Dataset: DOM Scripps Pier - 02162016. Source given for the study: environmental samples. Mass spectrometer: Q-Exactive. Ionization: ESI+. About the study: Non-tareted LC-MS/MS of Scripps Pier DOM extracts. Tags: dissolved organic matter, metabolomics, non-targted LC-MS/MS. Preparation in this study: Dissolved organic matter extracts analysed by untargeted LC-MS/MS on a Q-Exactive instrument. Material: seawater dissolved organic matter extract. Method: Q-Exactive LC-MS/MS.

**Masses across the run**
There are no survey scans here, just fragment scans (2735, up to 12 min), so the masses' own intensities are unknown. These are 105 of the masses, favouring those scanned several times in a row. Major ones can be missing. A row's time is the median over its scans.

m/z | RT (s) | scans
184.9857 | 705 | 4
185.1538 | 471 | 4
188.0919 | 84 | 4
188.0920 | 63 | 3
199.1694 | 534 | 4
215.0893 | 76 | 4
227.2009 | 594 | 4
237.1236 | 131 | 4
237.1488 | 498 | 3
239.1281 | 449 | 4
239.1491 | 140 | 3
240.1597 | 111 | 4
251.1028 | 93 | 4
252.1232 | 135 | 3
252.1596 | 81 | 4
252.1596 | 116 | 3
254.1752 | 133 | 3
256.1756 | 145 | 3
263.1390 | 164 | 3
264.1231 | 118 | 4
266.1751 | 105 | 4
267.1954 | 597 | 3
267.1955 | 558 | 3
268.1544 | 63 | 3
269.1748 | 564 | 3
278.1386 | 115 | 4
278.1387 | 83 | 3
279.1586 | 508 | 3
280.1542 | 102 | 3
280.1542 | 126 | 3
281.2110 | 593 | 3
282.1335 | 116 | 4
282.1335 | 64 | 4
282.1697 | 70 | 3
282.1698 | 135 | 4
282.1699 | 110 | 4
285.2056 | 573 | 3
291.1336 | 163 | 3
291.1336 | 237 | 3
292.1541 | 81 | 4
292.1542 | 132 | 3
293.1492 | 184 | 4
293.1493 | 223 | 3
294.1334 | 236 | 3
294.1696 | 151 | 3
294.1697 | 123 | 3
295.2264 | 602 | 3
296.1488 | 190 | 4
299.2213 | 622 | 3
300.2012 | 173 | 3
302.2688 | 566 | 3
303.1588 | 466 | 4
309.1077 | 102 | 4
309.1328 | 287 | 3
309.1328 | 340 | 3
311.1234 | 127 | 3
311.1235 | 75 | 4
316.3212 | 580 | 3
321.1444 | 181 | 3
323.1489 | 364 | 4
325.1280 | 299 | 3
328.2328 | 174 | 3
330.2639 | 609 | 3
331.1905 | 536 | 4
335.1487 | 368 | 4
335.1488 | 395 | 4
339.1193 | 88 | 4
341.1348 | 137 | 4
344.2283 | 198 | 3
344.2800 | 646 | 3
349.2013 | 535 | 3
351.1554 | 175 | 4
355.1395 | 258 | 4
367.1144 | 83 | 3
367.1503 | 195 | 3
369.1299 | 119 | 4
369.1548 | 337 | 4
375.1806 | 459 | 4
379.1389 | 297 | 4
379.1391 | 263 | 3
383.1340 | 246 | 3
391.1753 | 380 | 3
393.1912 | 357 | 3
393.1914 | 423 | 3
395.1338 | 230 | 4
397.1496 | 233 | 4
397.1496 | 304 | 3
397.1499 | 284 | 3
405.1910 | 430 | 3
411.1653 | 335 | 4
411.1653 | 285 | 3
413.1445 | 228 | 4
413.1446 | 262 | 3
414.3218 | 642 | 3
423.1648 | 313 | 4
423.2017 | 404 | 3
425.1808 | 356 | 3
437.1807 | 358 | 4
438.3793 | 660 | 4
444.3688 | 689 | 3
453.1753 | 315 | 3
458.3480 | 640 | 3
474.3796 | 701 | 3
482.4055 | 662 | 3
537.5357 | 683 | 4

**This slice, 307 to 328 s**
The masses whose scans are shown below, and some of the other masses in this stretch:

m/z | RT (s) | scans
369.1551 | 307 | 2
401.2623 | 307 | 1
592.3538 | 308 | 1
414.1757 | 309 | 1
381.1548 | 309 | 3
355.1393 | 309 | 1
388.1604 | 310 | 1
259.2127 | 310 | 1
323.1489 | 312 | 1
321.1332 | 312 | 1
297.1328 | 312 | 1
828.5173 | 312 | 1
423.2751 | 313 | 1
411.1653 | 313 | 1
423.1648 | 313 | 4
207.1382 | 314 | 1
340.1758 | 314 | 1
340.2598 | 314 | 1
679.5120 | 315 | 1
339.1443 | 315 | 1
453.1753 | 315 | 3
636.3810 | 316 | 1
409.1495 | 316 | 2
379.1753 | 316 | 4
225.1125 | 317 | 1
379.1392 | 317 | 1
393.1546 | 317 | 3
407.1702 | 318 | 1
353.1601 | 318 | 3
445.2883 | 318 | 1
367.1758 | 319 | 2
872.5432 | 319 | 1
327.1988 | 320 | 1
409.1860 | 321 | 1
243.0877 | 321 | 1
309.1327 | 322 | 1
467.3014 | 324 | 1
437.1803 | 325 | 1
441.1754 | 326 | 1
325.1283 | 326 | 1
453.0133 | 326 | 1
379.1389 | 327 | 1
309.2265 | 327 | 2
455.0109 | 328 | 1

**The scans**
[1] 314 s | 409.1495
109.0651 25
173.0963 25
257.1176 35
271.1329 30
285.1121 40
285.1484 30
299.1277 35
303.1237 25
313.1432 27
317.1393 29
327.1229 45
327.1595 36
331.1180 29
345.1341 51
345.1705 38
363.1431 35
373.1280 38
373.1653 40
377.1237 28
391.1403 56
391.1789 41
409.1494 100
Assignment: Ion formula C20H25O9+; adduct and structure open. Confidence 0.99.
Peak assignments:
109.0651 = C7H9O+
173.0963 = C12H13O+
257.1176 = C16H17O3+ (loss of C4H8O6)
271.1329 = C17H19O3+ (loss of C3H6O6)
285.1121 = C17H17O4+ (loss of C3H8O5)
285.1484 = C18H21O3+ (loss of C2H4O6)
299.1277 = C18H19O4+ (loss of C2H6O5)
303.1237 = C17H19O5+ (loss of C3H6O4)
313.1432 = C19H21O4+ (loss of CH4O5)
317.1393 = C18H21O5+ (loss of C2H4O4)
327.1229 = C19H19O5+
331.1180 = C18H19O6+ (loss of C2H6O3)
345.1341 = C19H21O6+ (loss of CH2O2 + H2O)
363.1431 = C19H23O7+ (loss of CH2O2)
373.1280 = C20H21O7+ (loss of 2 H2O)
377.1237 = C19H21O8+ (loss of CH4O)
391.1403 = C20H23O8+ (loss of H2O)
409.1494 = C20H25O9+ (precursor)

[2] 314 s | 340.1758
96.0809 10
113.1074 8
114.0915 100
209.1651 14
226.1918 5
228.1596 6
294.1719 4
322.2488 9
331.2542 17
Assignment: Tentative composition C17H26NO6+. Confidence 0.58.
Peak assignments:
96.0809 = C6H10N+
114.0915 = C6H12NO+
228.1596 = C12H22NO3+ (loss of C5H4O3)

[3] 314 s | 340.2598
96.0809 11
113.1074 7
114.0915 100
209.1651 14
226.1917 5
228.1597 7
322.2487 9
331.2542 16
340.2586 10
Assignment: Likely formula C18H33N3O3 ([M+H]+, ion C18H34N3O3+). Confidence 0.87.
Peak assignments:
96.0809 = C6H10N+
113.1074 = C6H13N2+
114.0915 = C6H12NO+
209.1651 = C12H21N2O+ (loss of C6H13NO2)
226.1917 = C12H24N3O+ (loss of C6H10O2)
228.1597 = C12H22NO3+ (loss of C6H12N2)
322.2487 = C18H32N3O2+ (loss of H2O)
340.2586 = C18H34N3O3+ (precursor)
Chance of each structure for C18H33N3O3 [M+H]+:
O=C1CCCCCNC(=O)CCCCCNC(=O)CCCCCN1 25%
something else 75%

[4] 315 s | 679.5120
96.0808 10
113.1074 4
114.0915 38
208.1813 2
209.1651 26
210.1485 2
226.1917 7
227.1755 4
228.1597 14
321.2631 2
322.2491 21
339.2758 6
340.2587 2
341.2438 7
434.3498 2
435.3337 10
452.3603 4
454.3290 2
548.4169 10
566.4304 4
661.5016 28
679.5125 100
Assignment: Elutes with scan 3, and the two masses fit one molecule, C18H33N3O3, as [M+H]+ there and [2M+H]+ here. So this ion is probably C36H67N6O6+.
Peak assignments:
96.0808 = C6H10N+
113.1074 = C6H13N2+
114.0915 = C6H12NO+
208.1813 = C12H22N3+
209.1651 = C12H21N2O+
210.1485 = C12H20NO2+
226.1917 = C12H24N3O+
227.1755 = C12H23N2O2+
228.1597 = C12H22NO3+
321.2631 = C17H37O5+
322.2491 = C18H32N3O2+
339.2758 = C18H35N4O2+
341.2438 = C18H33N2O4+
435.3337 = C24H43N4O3+
452.3603 = C24H46N5O3+
454.3290 = C24H44N3O5+
548.4169 = C30H54N5O4+ (loss of C6H13NO2)
661.5016 = C36H65N6O5+ (loss of H2O)
679.5125 = C36H67N6O6+ (precursor)

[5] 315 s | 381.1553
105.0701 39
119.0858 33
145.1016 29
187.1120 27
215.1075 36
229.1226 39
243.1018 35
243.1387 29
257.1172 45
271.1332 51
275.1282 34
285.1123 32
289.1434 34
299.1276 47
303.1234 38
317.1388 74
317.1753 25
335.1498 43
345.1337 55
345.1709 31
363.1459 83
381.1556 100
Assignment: Likely formula C19H24O8 ([M+H]+, ion C19H25O8+). Confidence 0.95.
Peak assignments:
105.0701 = C8H9+
119.0858 = C9H11+
145.1016 = C11H13+
187.1120 = C13H15O+ (loss of C6H10O7)
215.1075 = C14H15O2+ (loss of C5H10O6)
229.1226 = C15H17O2+ (loss of C4H8O6)
243.1018 = C15H15O3+ (loss of C4H10O5)
243.1387 = C16H19O2+ (loss of C3H6O6)
257.1172 = C16H17O3+ (loss of C3H8O5)
271.1332 = C17H19O3+ (loss of C2H6O5)
275.1282 = C16H19O4+ (loss of C3H6O4)
285.1123 = C17H17O4+
289.1434 = C17H21O4+ (loss of C2H4O4)
299.1276 = C18H19O4+
303.1234 = C17H19O5+ (loss of C2H6O3)
317.1388 = C18H21O5+ (loss of CH2O2 + H2O)
335.1498 = C18H23O6+ (loss of CH2O2)
345.1337 = C19H21O6+ (loss of 2 H2O)
363.1459 = C19H23O7+ (loss of H2O)
381.1556 = C19H25O8+ (precursor)

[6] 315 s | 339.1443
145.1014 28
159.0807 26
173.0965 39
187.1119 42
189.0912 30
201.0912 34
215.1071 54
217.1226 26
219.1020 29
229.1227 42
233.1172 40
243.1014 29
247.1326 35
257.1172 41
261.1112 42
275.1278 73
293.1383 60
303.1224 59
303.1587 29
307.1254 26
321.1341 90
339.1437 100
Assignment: Likely formula C17H22O7 ([M+H]+, ion C17H23O7+). Confidence 0.95.
Peak assignments:
145.1014 = C11H13+ (loss of C6H10O7)
159.0807 = C11H11O+ (loss of C6H12O6)
173.0965 = C12H13O+ (loss of C5H10O6)
187.1119 = C13H15O+ (loss of C4H8O6)
189.0912 = C12H13O2+ (loss of C5H10O5)
201.0912 = C13H13O2+ (loss of C4H10O5)
215.1071 = C14H15O2+ (loss of C3H8O5)
217.1226 = C14H17O2+ (loss of C3H6O5)
219.1020 = C13H15O3+ (loss of C4H8O4)
229.1227 = C15H17O2+ (loss of C2H6O5)
233.1172 = C14H17O3+ (loss of C3H6O4)
243.1014 = C15H15O3+
247.1326 = C15H19O3+ (loss of C2H4O4)
257.1172 = C16H17O3+
275.1278 = C16H19O4+ (loss of CH2O2 + H2O)
293.1383 = C16H21O5+ (loss of CH2O2)
303.1224 = C17H19O5+ (loss of 2 H2O)
321.1341 = C17H21O6+ (loss of H2O)
339.1437 = C17H23O7+ (precursor)

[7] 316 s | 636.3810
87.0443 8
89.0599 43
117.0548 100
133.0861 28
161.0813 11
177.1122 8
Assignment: [M+NH4]+ of C27H54O15, probably COC(=O)COCCOCCOCCOCCOCCOCCOCCOCCOCCOCCOCCOCCO. Confidence 0.74.
Peak assignments:
87.0443 = C4H7O2+
89.0599 = C4H9O2+ (piece *CCOCCO)
117.0548 = C5H9O3+
133.0861 = C6H13O3+ (piece *CCOCCOCCO)
161.0813 = C7H13O4+
177.1122 = C8H17O4+ (piece *CCOCCOCCOCCO)
Chance of each structure for C27H54O15 [M+NH4]+:
COC(=O)COCCOCCOCCOCCOCCOCCOCCOCCOCCOCCOCCOCCO 74%
O=C(O)CCOCCOCCOCCOCCOCCOCCOCCOCCOCCOCCOCCOCCO 6%
something else 20%

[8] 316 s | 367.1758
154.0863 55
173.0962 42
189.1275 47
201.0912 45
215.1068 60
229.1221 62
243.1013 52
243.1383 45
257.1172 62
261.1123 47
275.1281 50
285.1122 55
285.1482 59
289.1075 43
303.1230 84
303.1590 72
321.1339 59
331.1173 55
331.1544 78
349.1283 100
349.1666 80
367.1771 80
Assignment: Likely formula C19H26O7 ([M+H]+, ion C19H27O7+). Confidence 0.95.
Peak assignments:
173.0962 = C12H13O+ (loss of C7H14O6)
189.1275 = C13H17O+ (loss of C6H10O6)
201.0912 = C13H13O2+ (loss of C6H14O5)
215.1068 = C14H15O2+ (loss of C5H12O5)
229.1221 = C15H17O2+ (loss of C4H10O5)
243.1383 = C16H19O2+ (loss of C3H8O5)
257.1172 = C16H17O3+
261.1123 = C15H17O4+ (loss of C4H10O3)
275.1281 = C16H19O4+ (loss of C3H8O3)
285.1122 = C17H17O4+
285.1482 = C18H21O3+
289.1075 = C16H17O5+
303.1230 = C17H19O5+
303.1590 = C18H23O4+ (loss of CH2O2 + H2O)
321.1339 = C17H21O6+ (loss of C2H6O)
331.1544 = C19H23O5+ (loss of 2 H2O)
349.1666 = C19H25O6+ (loss of H2O)
367.1771 = C19H27O7+ (precursor)

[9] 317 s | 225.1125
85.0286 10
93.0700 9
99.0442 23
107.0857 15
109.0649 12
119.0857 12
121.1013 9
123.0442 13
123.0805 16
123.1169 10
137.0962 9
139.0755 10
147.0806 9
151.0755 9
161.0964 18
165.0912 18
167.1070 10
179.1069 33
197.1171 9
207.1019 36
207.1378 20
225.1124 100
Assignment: Ion formula C12H17O4+; adduct and structure open. Confidence 1.00.
Peak assignments:
85.0286 = C4H5O2+ (loss of C8H12O2)
93.0700 = C7H9+ (loss of C5H8O4)
99.0442 = C5H7O2+ (loss of C7H10O2)
107.0857 = C8H11+ (loss of C4H6O4)
109.0649 = C7H9O+ (loss of C5H8O3)
119.0857 = C9H11+ (loss of C3H6O4)
121.1013 = C9H13+ (loss of C3H4O4)
123.0442 = C7H7O2+ (loss of C5H10O2)
123.0805 = C8H11O+ (loss of C4H6O3)
123.1169 = C9H15+ (loss of C3H2O4)
137.0962 = C9H13O+ (loss of C3H4O3)
139.0755 = C8H11O2+ (loss of C4H6O2)
147.0806 = C10H11O+ (loss of C2H6O3)
151.0755 = C9H11O2+ (loss of C3H6O2)
161.0964 = C11H13O+ (loss of CH2O2 + H2O)
165.0912 = C10H13O2+ (loss of C2H4O2)
167.1070 = C10H15O2+ (loss of C2H2O2)
179.1069 = C11H15O2+ (loss of CH2O2)
197.1171 = C11H17O3+ (loss of CO)
207.1019 = C12H15O3+ (loss of H2O)
225.1124 = C12H17O4+ (precursor)

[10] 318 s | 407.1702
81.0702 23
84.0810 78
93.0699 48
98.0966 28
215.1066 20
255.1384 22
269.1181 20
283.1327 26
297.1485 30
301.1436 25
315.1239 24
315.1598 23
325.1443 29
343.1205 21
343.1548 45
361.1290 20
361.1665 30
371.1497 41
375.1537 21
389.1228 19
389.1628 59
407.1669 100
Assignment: Precursor loses 2 H2O to 371.1497, C2H6O to 361.1290, CH2O2 + H2O to 343.1548. Fragments with one fitting formula: 98.0966 C6H12N+, 93.0699 C7H9+, 84.0810 C5H10N+, 81.0702 C6H9+. Possible markers: 84.0810 (lysine or pipecolate immonium). Formula candidates: C22H23N4O4+, score 0.11.

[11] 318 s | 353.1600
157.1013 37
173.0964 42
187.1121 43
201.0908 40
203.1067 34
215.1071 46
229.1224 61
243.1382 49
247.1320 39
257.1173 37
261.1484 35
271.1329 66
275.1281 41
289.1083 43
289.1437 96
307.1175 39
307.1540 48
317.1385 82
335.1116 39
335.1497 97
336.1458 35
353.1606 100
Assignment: Likely formula C18H24O7 ([M+H]+, ion C18H25O7+). Confidence 0.85.
Peak assignments:
157.1013 = C12H13+ (loss of C6H12O7)
173.0964 = C12H13O+ (loss of C6H12O6)
187.1121 = C13H15O+ (loss of C5H10O6)
201.0908 = C13H13O2+ (loss of C5H12O5)
203.1067 = C13H15O2+ (loss of C5H10O5)
215.1071 = C14H15O2+ (loss of C4H10O5)
229.1224 = C15H17O2+ (loss of C3H8O5)
243.1382 = C16H19O2+ (loss of C2H6O5)
257.1173 = C16H17O3+
261.1484 = C16H21O3+ (loss of C2H4O4)
271.1329 = C17H19O3+
275.1281 = C16H19O4+ (loss of C2H6O3)
289.1083 = C16H17O5+
289.1437 = C17H21O4+ (loss of CH2O2 + H2O)
307.1175 = C16H19O6+ (loss of C2H6O)
307.1540 = C17H23O5+ (loss of CH2O2)
317.1385 = C18H21O5+ (loss of 2 H2O)
335.1497 = C18H23O6+ (loss of H2O)
353.1606 = C18H25O7+ (precursor)

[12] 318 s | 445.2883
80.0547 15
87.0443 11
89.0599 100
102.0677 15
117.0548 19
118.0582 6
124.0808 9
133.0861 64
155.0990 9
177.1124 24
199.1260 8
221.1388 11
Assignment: Fragments with one fitting formula: 133.0861 C6H13O3+, 117.0548 C5H9O3+, 89.0599 C4H9O2+, 87.0443 C4H7O2+. Possible markers: 133.0861 (polyethylene glycol unit), 89.0599 (polyethylene glycol unit).

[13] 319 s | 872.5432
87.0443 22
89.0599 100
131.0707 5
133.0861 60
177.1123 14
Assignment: [M+NH4]+ of C38H78O20, probably OCCOCCOCCOCCOCCOCCOCCOCCOCCOCCOCCOCCOCCOCCOCCOCCOCCOCCOCCO. Confidence 0.73.
Peak assignments:
87.0443 = C4H7O2+
89.0599 = C4H9O2+ (piece *CCOCCO)
131.0707 = C6H11O3+
133.0861 = C6H13O3+ (piece *CCOCCOCCO)
177.1123 = C8H17O4+ (piece *CCOCCOCCOCCO)
Chance of each structure for C38H78O20 [M+NH4]+:
OCCOCCOCCOCCOCCOCCOCCOCCOCCOCCOCCOCCOCCOCCOCCOCCOCCOCCOCCO 73%
something else 27%

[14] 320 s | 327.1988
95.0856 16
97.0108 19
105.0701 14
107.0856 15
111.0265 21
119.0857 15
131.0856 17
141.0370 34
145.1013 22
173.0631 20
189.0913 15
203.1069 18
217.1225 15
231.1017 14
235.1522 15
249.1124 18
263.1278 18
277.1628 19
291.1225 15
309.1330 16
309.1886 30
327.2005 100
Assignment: Ion formula C18H31O3S+; adduct and structure open. This scan alone may not settle the call. Confidence 0.92.
Peak assignments:
95.0856 = C7H11+
97.0108 = C5H5S+
105.0701 = C8H9+
107.0856 = C8H11+
111.0265 = C6H7S+
119.0857 = C9H11+
131.0856 = C10H11+
141.0370 = C7H9OS+ (loss of C11H22O2)
145.1013 = C11H13+
173.0631 = C8H13O2S+ (loss of C10H18O)
235.1522 = C15H23S+ (loss of C3H8O3)
277.1628 = C17H25OS+
309.1886 = C18H29O2S+ (loss of H2O)
327.2005 = C18H31O3S+ (precursor)

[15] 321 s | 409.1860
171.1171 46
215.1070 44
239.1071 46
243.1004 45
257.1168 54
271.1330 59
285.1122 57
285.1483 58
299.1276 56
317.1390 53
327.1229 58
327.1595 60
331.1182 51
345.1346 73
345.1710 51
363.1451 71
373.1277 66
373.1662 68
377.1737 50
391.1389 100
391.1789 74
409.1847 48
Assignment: Likely formula C21H28O8 ([M+H]+, ion C21H29O8+). Confidence 0.71.
Peak assignments:
171.1171 = C13H15+
215.1070 = C14H15O2+ (loss of C7H14O6)
257.1168 = C16H17O3+ (loss of C5H12O5)
271.1330 = C17H19O3+ (loss of C4H10O5)
285.1483 = C18H21O3+ (loss of C3H8O5)
299.1276 = C18H19O4+
317.1390 = C18H21O5+ (loss of C3H8O3)
327.1229 = C19H19O5+
327.1595 = C20H23O4+
331.1182 = C18H19O6+
345.1346 = C19H21O6+
345.1710 = C20H25O5+ (loss of CH2O2 + H2O)
363.1451 = C19H23O7+ (loss of C2H6O)
373.1662 = C21H25O6+ (loss of 2 H2O)
409.1847 = C21H29O8+ (precursor)

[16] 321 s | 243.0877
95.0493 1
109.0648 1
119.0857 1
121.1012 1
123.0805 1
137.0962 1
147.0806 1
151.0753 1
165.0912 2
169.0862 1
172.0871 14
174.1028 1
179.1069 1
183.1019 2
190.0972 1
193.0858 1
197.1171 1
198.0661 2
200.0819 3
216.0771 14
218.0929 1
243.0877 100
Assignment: [M+H]+ of C12H10N4O2; probably lumichrome, Cc1cc2nc3[nH]c(=O)[nH]c(=O)c3nc2cc1C or a near isomer. Confidence 0.89. Class: Pteridines and derivatives.
Peak assignments:
95.0493 = C6H7O+ (loss of C6H4N4O)
119.0857 = C9H11+ (loss of C3N4O2)
147.0806 = C10H11O+ (loss of C2N4O)
172.0871 = C10H10N3+ (loss of C2HNO2)
198.0661 = C11H8N3O+ (loss of CH3NO)
200.0819 = C11H10N3O+ (loss of HNCO)
216.0771 = C11H10N3O2+ (loss of HCN)
243.0877 = C12H11N4O2+ (precursor)

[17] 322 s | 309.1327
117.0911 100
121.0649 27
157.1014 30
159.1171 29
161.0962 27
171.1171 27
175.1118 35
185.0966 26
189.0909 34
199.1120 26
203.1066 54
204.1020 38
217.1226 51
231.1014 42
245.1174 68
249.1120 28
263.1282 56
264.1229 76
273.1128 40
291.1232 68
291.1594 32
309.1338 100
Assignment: Likely formula C16H20O6 ([M+H]+, ion C16H21O6+). Confidence 0.91.
Peak assignments:
117.0911 = C6H13O2+ (loss of C10H8O4)
121.0649 = C8H9O+ (loss of C8H12O5)
157.1014 = C12H13+ (loss of C4H8O6)
159.1171 = C12H15+ (loss of C4H6O6)
161.0962 = C11H13O+ (loss of C5H8O5)
171.1171 = C13H15+ (loss of C3H6O6)
175.1118 = C12H15O+ (loss of C4H6O5)
185.0966 = C13H13O+ (loss of C3H8O5)
189.0909 = C12H13O2+ (loss of C4H8O4)
199.1120 = C14H15O+ (loss of C2H6O5)
203.1066 = C13H15O2+ (loss of C3H6O4)
217.1226 = C14H17O2+ (loss of C2H4O4)
231.1014 = C14H15O3+ (loss of C2H6O3)
245.1174 = C15H17O3+ (loss of CH2O2 + H2O)
249.1120 = C14H17O4+ (loss of C2H4O2)
263.1282 = C15H19O4+ (loss of CH2O2)
273.1128 = C16H17O4+ (loss of 2 H2O)
291.1232 = C16H19O5+ (loss of H2O)
309.1338 = C16H21O6+ (precursor)

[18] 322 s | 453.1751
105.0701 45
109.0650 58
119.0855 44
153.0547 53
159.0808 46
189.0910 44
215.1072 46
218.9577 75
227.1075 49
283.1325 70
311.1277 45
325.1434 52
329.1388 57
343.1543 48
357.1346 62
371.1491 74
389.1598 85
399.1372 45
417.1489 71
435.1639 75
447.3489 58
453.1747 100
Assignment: Likely formula C22H28O10 ([M+H]+, ion C22H29O10+). Confidence 0.90.
Peak assignments:
105.0701 = C8H9+
109.0650 = C7H9O+
119.0855 = C9H11+
153.0547 = C8H9O3+
159.0808 = C11H11O+
189.0910 = C12H13O2+
215.1072 = C14H15O2+
227.1075 = C15H15O2+
283.1325 = C18H19O3+ (loss of C4H10O7)
311.1277 = C19H19O4+
325.1434 = C20H21O4+
329.1388 = C19H21O5+ (loss of C3H8O5)
343.1543 = C20H23O5+ (loss of C2H6O5)
357.1346 = C20H21O6+
371.1491 = C21H23O6+
389.1598 = C21H25O7+ (loss of CH2O2 + H2O)
435.1639 = C22H27O9+ (loss of H2O)
453.1747 = C22H29O10+ (precursor)

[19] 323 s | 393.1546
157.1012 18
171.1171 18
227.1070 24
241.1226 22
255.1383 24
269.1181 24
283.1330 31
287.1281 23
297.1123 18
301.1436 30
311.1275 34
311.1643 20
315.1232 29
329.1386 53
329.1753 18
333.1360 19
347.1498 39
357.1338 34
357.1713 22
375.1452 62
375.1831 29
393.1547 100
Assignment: Ion formula C20H25O8+; adduct and structure open. Confidence 1.00.
Peak assignments:
157.1012 = C12H13+
171.1171 = C13H15+
227.1070 = C15H15O2+ (loss of C5H10O6)
241.1226 = C16H17O2+ (loss of C4H8O6)
255.1383 = C17H19O2+ (loss of C3H6O6)
269.1181 = C17H17O3+ (loss of C3H8O5)
283.1330 = C18H19O3+ (loss of C2H6O5)
287.1281 = C17H19O4+ (loss of C3H6O4)
297.1123 = C18H17O4+
301.1436 = C18H21O4+ (loss of C2H4O4)
311.1275 = C19H19O4+
315.1232 = C18H19O5+ (loss of C2H6O3)
329.1386 = C19H21O5+ (loss of CH2O2 + H2O)
347.1498 = C19H23O6+ (loss of CH2O2)
357.1338 = C20H21O6+ (loss of 2 H2O)
375.1452 = C20H23O7+ (loss of H2O)
393.1547 = C20H25O8+ (precursor)

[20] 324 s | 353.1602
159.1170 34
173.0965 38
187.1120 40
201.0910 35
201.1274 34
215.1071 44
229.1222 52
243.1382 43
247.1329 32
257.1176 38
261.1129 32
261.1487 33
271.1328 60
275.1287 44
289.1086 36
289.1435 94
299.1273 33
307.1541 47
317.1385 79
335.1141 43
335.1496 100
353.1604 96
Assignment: Likely formula C18H24O7 ([M+H]+, ion C18H25O7+). Confidence 0.84.
Peak assignments:
159.1170 = C12H15+ (loss of C6H10O7)
173.0965 = C12H13O+ (loss of C6H12O6)
187.1120 = C13H15O+ (loss of C5H10O6)
201.0910 = C13H13O2+ (loss of C5H12O5)
201.1274 = C14H17O+ (loss of C4H8O6)
215.1071 = C14H15O2+ (loss of C4H10O5)
229.1222 = C15H17O2+ (loss of C3H8O5)
243.1382 = C16H19O2+ (loss of C2H6O5)
247.1329 = C15H19O3+ (loss of C3H6O4)
257.1176 = C16H17O3+
261.1129 = C15H17O4+ (loss of C3H8O3)
261.1487 = C16H21O3+ (loss of C2H4O4)
271.1328 = C17H19O3+
275.1287 = C16H19O4+ (loss of C2H6O3)
289.1086 = C16H17O5+
289.1435 = C17H21O4+ (loss of CH2O2 + H2O)
299.1273 = C18H19O4+ (loss of 3 H2O)
307.1541 = C17H23O5+ (loss of CH2O2)
317.1385 = C18H21O5+ (loss of 2 H2O)
335.1496 = C18H23O6+ (loss of H2O)
353.1604 = C18H25O7+ (precursor)

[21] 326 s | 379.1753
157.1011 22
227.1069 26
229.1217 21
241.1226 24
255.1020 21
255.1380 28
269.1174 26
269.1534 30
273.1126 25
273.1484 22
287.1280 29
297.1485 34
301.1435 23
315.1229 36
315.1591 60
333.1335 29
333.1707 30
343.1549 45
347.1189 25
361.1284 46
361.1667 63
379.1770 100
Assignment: Likely formula C20H26O7 ([M+H]+, ion C20H27O7+). Confidence 0.92.
Peak assignments:
157.1011 = C12H13+
227.1069 = C15H15O2+ (loss of C5H12O5)
229.1217 = C15H17O2+ (loss of C5H10O5)
241.1226 = C16H17O2+ (loss of C4H10O5)
255.1380 = C17H19O2+ (loss of C3H8O5)
269.1174 = C17H17O3+
269.1534 = C18H21O2+ (loss of C2H6O5)
273.1126 = C16H17O4+ (loss of C4H10O3)
273.1484 = C17H21O3+ (loss of C3H6O4)
287.1280 = C17H19O4+ (loss of C3H8O3)
297.1485 = C19H21O3+
301.1435 = C18H21O4+ (loss of C2H6O3)
315.1229 = C18H19O5+
315.1591 = C19H23O4+ (loss of CH2O2 + H2O)
333.1335 = C18H21O6+ (loss of C2H6O)
333.1707 = C19H25O5+ (loss of CH2O2)
343.1549 = C20H23O5+ (loss of 2 H2O)
361.1667 = C20H25O6+ (loss of H2O)
379.1770 = C20H27O7+ (precursor)

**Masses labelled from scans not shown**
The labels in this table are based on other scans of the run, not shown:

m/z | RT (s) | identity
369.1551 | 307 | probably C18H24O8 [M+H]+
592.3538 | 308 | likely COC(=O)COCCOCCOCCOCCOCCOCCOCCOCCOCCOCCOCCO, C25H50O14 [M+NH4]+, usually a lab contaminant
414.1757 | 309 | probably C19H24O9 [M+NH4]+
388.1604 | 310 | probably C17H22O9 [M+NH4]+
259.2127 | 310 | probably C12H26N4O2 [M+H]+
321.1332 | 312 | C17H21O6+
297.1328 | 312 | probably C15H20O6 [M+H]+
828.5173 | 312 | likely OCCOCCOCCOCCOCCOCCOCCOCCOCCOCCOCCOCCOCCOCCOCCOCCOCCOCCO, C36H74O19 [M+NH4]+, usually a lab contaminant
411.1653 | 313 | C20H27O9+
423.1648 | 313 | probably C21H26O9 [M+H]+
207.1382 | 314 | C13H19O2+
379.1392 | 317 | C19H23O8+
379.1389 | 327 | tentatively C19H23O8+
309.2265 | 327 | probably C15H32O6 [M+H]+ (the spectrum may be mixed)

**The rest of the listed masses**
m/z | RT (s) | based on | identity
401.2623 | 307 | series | likely a PEG-type polymer or detergent, in a series with steps of C2H4O
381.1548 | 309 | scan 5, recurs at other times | probably C19H24O8 [M+H]+ (perhaps background, or a peak's tail)
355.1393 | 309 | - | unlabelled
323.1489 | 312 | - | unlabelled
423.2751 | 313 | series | likely a PEG-type polymer or detergent, in a series with steps of C2H4O
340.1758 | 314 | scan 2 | tentatively C17H26NO6+
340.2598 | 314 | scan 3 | probably C18H33N3O3 [M+H]+
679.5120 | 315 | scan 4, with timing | probably [2M+H]+ of the molecule that gives 340.2598 (C18H33N3O3)
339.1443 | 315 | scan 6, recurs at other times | probably C17H22O7 [M+H]+ (perhaps background, or a peak's tail)
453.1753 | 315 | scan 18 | probably C22H28O10 [M+H]+
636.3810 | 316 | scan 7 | likely COC(=O)COCCOCCOCCOCCOCCOCCOCCOCCOCCOCCOCCOCCO, C27H54O15 [M+NH4]+, usually a lab contaminant
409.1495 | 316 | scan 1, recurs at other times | C20H25O9+ (perhaps background, or a peak's tail)
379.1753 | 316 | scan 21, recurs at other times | probably C20H26O7 [M+H]+ (perhaps background, or a peak's tail)
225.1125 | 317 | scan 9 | C12H17O4+
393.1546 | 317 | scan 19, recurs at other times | C20H25O8+ (perhaps background, or a peak's tail)
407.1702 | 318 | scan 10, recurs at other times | unlabelled (perhaps background, or a peak's tail)
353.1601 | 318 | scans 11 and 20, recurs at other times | probably C18H24O7 [M+H]+ (perhaps background, or a peak's tail)
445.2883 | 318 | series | likely a PEG-type polymer or detergent, in a series with steps of C2H4O
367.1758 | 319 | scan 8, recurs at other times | probably C19H26O7 [M+H]+ (perhaps background, or a peak's tail)
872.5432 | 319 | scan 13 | likely OCCOCCOCCOCCOCCOCCOCCOCCOCCOCCOCCOCCOCCOCCOCCOCCOCCOCCOCCO, C38H78O20 [M+NH4]+, usually a lab contaminant
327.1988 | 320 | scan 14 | probably C18H31O3S+
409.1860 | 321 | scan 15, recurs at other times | probably C21H28O8 [M+H]+ (perhaps background, or a peak's tail)
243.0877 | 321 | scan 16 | likely lumichrome or an isomer, C12H10N4O2 [M+H]+
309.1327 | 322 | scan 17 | probably C16H20O6 [M+H]+
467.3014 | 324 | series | likely a PEG-type polymer or detergent, in a series with steps of C2H4O
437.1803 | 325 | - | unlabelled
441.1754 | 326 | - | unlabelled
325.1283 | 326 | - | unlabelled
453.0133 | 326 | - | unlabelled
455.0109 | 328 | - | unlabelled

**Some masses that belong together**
- At 314 s, 2 masses probably come from one molecule, C18H33N3O3: 340.2598 [M+H]+ and 679.5120 [2M+H]+.